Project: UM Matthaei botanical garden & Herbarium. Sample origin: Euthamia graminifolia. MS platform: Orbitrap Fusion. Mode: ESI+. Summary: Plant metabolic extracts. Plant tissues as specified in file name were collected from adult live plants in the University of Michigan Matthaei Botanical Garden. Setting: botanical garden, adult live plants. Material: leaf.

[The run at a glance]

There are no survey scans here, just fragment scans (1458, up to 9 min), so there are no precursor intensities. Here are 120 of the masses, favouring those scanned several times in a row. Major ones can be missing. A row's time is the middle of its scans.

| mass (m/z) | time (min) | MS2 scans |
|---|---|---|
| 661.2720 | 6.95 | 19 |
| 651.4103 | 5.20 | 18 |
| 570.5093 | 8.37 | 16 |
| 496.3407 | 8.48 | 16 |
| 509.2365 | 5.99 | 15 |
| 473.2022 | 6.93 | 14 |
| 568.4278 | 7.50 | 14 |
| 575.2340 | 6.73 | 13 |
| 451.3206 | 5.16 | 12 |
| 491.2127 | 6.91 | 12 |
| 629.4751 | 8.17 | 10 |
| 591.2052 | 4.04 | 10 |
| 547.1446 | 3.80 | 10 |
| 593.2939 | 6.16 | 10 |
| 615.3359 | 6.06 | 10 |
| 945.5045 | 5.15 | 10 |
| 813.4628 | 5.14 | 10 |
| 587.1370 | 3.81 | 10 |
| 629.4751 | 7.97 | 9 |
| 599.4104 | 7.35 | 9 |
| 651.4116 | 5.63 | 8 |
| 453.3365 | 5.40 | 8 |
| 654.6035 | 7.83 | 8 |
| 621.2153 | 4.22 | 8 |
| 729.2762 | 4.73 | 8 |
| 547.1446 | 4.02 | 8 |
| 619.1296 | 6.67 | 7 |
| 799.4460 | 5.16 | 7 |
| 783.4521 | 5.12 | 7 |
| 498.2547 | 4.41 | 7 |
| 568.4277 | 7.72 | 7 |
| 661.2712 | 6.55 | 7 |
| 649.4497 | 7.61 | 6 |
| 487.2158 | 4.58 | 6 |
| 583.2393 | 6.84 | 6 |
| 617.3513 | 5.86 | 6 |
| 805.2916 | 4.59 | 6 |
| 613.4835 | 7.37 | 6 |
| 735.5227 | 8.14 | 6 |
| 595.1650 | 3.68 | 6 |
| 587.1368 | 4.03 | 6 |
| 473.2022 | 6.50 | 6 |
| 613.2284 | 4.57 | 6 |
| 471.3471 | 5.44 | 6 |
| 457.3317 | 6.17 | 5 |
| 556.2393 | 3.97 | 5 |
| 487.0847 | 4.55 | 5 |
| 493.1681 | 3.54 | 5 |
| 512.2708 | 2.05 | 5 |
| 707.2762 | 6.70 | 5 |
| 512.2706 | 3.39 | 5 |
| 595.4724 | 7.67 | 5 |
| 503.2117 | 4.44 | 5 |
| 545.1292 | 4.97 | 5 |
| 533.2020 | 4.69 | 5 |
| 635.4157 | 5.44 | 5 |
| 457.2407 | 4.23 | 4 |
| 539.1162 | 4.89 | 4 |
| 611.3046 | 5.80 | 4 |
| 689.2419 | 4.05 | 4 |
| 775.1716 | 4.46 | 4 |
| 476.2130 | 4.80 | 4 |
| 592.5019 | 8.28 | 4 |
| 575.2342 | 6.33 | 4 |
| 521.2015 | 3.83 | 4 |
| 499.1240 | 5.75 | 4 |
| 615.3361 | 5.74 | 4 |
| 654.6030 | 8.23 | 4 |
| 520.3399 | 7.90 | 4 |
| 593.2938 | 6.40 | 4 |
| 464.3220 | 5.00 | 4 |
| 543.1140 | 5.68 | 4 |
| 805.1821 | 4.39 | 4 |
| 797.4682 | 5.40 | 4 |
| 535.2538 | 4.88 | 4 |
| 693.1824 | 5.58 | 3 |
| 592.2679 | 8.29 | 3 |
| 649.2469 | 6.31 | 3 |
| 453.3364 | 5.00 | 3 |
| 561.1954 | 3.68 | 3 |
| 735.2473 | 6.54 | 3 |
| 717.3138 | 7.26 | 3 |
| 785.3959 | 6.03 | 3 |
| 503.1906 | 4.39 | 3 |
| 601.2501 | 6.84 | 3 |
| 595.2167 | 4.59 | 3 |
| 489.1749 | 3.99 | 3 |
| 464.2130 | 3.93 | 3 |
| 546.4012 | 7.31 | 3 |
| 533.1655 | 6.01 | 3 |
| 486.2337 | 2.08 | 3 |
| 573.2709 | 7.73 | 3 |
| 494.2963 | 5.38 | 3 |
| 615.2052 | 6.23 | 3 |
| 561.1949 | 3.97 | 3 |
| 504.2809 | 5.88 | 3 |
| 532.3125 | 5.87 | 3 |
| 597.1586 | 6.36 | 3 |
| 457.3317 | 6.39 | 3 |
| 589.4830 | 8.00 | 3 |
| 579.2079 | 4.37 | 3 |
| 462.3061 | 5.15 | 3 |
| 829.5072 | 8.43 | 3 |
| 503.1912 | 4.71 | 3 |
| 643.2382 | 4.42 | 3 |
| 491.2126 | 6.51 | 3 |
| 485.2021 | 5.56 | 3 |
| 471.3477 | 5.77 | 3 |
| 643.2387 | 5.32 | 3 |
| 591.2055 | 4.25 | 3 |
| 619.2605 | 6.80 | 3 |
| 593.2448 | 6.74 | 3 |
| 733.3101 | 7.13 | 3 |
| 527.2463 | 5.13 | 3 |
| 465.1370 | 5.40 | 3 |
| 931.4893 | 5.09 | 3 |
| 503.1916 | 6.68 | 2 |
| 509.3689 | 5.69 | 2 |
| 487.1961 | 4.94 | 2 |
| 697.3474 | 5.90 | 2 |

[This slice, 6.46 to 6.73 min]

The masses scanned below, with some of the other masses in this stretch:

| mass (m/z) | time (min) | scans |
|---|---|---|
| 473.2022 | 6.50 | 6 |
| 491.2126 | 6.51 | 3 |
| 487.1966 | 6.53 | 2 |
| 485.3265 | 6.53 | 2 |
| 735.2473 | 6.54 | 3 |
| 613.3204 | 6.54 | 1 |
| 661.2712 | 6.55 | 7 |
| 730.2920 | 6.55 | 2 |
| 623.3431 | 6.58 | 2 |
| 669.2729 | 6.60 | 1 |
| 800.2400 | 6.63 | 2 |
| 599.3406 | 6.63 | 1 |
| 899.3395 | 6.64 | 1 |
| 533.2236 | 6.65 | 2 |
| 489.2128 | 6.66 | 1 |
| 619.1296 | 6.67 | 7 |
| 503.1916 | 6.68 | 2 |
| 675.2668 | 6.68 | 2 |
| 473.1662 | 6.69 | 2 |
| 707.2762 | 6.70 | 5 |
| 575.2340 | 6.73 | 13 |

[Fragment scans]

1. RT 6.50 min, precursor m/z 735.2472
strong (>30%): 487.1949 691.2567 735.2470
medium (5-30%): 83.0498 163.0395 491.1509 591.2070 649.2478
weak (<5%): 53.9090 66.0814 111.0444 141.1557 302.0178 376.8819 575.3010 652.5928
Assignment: C33H44NaO17+; most likely C33H44O17 as [M+Na]+. No structure assigned. (p = 0.96)

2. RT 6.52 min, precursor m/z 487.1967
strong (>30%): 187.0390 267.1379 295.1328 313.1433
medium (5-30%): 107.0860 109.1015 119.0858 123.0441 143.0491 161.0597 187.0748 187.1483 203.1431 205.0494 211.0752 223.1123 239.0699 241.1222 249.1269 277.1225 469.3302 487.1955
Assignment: Tentative composition C26H31O9+. Another ion of the same compound would help confirm this. (p = 0.54)

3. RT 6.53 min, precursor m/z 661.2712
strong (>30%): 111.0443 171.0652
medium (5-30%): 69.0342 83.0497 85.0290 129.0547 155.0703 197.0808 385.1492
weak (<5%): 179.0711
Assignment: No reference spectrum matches. Candidate ion formulas, none certain: C30H45O16+ 0.81. The first would be C30H44O16 as [M+H]+. Low-mass fragments fit 171.0652 C8H11O4+, 155.0703 C8H11O3+, 111.0443 C6H7O2+, 85.0290 C4H5O2+, 83.0497 C5H7O+.

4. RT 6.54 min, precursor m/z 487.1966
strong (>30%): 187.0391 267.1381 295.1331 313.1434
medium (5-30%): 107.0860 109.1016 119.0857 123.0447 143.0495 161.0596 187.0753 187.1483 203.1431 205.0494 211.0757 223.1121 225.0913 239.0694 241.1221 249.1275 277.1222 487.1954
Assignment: Tentative composition C26H31O9+. Another ion of the same compound would help confirm this. (p = 0.54)

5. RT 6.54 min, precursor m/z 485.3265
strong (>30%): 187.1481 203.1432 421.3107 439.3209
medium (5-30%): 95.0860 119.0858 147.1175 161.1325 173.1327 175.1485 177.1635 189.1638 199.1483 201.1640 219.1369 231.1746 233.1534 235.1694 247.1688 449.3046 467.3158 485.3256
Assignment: The ion is C30H45O5+. (p = 1.00) Likely class: Prenol lipids.

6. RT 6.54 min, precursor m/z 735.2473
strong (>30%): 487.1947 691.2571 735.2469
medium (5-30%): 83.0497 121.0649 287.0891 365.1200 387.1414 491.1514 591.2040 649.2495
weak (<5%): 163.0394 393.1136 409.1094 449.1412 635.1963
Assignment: C33H44NaO17+; most likely C33H44O17 as [M+Na]+. No structure assigned. (p = 0.99)

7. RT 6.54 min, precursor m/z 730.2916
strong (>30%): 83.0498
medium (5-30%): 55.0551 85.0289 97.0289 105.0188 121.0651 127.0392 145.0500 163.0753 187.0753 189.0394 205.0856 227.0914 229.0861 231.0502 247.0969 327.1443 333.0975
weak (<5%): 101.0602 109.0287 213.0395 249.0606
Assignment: Elutes with scan 1, and together they fit one molecule, C33H44O17, as [M+Na]+ there and [M+NH4]+ here. So this ion is probably C33H48NO17+.

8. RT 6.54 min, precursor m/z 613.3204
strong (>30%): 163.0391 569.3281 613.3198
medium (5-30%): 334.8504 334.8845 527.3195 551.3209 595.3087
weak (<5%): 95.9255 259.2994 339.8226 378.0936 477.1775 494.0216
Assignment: C29H50NaO12+; most likely C29H50O12 as [M+Na]+. No structure assigned. A better scan would help confirm this. (p = 0.72)

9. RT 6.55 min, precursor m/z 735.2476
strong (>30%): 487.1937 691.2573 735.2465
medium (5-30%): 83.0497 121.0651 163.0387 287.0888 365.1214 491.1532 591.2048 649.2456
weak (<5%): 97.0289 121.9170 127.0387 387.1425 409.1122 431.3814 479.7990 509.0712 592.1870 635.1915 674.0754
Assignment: C33H44NaO17+; most likely C33H44O17 as [M+Na]+. No structure assigned. (p = 0.97)

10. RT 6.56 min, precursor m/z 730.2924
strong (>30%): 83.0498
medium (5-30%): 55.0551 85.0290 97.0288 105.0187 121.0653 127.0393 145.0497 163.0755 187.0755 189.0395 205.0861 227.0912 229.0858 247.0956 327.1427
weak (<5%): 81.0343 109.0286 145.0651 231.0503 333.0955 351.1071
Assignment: Elutes with scan 1, and the two masses fit one molecule, C33H44O17, as [M+Na]+ there and [M+NH4]+ here. The ion is then C33H48NO17+.

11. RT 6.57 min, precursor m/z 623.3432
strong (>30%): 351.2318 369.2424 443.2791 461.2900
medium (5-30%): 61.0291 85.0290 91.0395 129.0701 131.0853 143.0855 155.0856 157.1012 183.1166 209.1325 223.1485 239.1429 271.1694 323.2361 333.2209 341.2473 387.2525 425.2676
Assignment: The ion is C33H51O11+. (p = 0.99)

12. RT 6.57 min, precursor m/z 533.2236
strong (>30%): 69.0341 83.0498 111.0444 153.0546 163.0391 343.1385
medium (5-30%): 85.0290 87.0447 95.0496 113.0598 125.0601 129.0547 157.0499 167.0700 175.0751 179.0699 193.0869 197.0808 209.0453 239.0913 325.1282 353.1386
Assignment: Tentative composition C24H37O13+. (p = 0.58)

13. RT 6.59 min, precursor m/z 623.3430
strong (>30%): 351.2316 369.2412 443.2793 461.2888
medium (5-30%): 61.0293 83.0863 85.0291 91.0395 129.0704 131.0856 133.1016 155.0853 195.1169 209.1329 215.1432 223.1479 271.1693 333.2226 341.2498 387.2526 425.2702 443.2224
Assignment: The ion is C33H51O11+. (p = 0.99)

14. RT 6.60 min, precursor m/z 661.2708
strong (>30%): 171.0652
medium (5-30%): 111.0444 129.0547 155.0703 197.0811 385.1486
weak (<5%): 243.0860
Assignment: Level 4: C30H44O16 | [M+H]+.

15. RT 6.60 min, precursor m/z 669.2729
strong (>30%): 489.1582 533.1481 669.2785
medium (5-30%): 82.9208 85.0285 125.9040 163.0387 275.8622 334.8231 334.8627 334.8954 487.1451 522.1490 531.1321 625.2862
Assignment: C30H46NaO15+; most likely C30H46O15 as [M+Na]+. No structure assigned. Another ion of the same compound would help confirm this. (p = 0.86)

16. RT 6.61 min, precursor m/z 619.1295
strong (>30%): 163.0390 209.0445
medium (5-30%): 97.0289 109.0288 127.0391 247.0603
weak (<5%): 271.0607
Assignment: Tentative composition C28H27O16+. (p = 0.89)

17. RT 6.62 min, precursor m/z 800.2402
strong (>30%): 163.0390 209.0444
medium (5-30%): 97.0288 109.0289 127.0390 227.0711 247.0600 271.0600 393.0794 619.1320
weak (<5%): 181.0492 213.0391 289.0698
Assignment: C38H42NO18+; most likely C38H38O18 as [M+NH4]+. No structure assigned. (p = 0.91)

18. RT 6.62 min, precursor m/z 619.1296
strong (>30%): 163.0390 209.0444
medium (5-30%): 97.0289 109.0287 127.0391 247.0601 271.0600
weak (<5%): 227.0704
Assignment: Tentative composition C28H27O16+. (p = 0.89)

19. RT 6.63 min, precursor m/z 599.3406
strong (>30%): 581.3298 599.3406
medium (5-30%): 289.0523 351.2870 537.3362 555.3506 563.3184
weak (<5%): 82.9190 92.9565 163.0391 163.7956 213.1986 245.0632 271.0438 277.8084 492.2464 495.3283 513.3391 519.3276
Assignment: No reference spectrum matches. No formula scored well. Mass differences fit H2O to 581.3298, CO2 to 555.3506.

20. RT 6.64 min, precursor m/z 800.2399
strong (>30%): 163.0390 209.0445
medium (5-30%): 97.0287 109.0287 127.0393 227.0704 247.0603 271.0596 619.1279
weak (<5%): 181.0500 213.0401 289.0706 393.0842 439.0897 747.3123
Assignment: C38H42NO18+; most likely C38H38O18 as [M+NH4]+. No structure assigned. (p = 0.91)

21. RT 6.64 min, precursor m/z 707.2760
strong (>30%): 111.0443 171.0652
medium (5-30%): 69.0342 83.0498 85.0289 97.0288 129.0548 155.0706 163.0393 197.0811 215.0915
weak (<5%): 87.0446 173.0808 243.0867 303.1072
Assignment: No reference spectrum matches. Candidate ion formulas, none certain: C31H47O18+ 0.87. The first would be C31H46O18 as [M+H]+. Low-mass fragments fit 171.0652 C8H11O4+, 155.0706 C8H11O3+, 129.0548 C6H9O3+, 111.0443 C6H7O2+, 85.0289 C4H5O2+.

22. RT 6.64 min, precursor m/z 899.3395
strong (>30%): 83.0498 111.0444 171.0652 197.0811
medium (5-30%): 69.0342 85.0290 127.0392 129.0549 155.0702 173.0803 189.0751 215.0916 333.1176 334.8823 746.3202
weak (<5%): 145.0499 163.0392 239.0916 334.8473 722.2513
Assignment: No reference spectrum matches. No formula scored well. Low-mass fragments fit 171.0652 C8H11O4+, 155.0702 C8H11O3+, 129.0549 C6H9O3+, 111.0444 C6H7O2+, 85.0290 C4H5O2+.

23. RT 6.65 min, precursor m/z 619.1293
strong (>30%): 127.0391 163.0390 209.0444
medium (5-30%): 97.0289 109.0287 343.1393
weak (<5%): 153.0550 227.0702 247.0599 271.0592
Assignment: C28H27O16+; most likely C28H26O16 as [M+H]+. No structure assigned. (p = 0.74)

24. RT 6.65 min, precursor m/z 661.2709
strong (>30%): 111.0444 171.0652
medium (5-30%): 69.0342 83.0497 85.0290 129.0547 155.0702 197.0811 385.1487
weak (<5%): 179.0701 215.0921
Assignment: Formula only (level 4): C30H44O16, [M+H]+.

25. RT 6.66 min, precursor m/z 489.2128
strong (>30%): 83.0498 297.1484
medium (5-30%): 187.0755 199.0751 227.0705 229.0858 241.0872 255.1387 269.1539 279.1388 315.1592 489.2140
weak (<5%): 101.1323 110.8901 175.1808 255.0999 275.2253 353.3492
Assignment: Tentative composition C26H33O9+. (p = 0.51)

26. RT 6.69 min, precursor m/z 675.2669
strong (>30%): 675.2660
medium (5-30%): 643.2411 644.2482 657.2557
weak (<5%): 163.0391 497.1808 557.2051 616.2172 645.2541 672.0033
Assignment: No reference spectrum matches. Candidate ion formulas, none certain: C34H43O14+ 0.65. The first would be C34H42O14 as [M+H]+. Mass differences fit H2O to 657.2557, CH4O to 643.2411.

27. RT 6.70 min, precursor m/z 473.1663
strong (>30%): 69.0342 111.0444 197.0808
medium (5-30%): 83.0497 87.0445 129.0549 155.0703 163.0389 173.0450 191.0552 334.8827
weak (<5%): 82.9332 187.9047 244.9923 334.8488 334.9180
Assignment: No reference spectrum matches. No formula scored well. Low-mass fragments fit 173.0450 C7H9O5+, 155.0703 C8H11O3+, 111.0444 C6H7O2+, 87.0445 C4H7O2+, 83.0497 C5H7O+.

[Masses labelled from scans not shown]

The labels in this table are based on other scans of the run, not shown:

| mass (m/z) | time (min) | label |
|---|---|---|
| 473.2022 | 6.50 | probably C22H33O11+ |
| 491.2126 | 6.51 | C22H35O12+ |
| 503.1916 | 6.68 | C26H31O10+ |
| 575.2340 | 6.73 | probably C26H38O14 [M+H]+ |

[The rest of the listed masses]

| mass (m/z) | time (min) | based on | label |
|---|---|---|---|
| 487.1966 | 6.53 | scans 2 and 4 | tentatively C26H31O9+ |
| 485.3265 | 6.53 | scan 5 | C30H45O5+ |
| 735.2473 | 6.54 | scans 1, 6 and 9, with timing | probably [M+Na]+ of the molecule that gives 730.2920 (C33H44O17) |
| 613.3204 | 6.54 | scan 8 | probably C29H50O12 [M+Na]+ |
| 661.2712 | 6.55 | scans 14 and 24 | probably C30H44O16 [M+H]+ |
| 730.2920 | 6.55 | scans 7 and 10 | probably C33H44O17 [M+NH4]+ |
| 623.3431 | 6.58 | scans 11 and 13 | C33H51O11+ |
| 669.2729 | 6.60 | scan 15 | probably C30H46O15 [M+Na]+ |
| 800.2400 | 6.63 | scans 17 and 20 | probably C38H38O18 [M+NH4]+ |
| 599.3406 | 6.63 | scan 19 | not assigned |
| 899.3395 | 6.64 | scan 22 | not assigned |
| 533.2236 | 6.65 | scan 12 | tentatively C24H37O13+ |
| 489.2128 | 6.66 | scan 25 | tentatively C26H33O9+ |
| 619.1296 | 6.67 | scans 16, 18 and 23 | probably C28H26O16 [M+H]+ |
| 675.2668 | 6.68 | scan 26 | not assigned |
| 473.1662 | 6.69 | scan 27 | not assigned |
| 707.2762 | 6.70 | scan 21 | not assigned |

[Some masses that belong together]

- At 6.55 min, 2 masses probably come from one molecule, C33H44O17: 730.2920 [M+NH4]+ and 735.2473 [M+Na]+.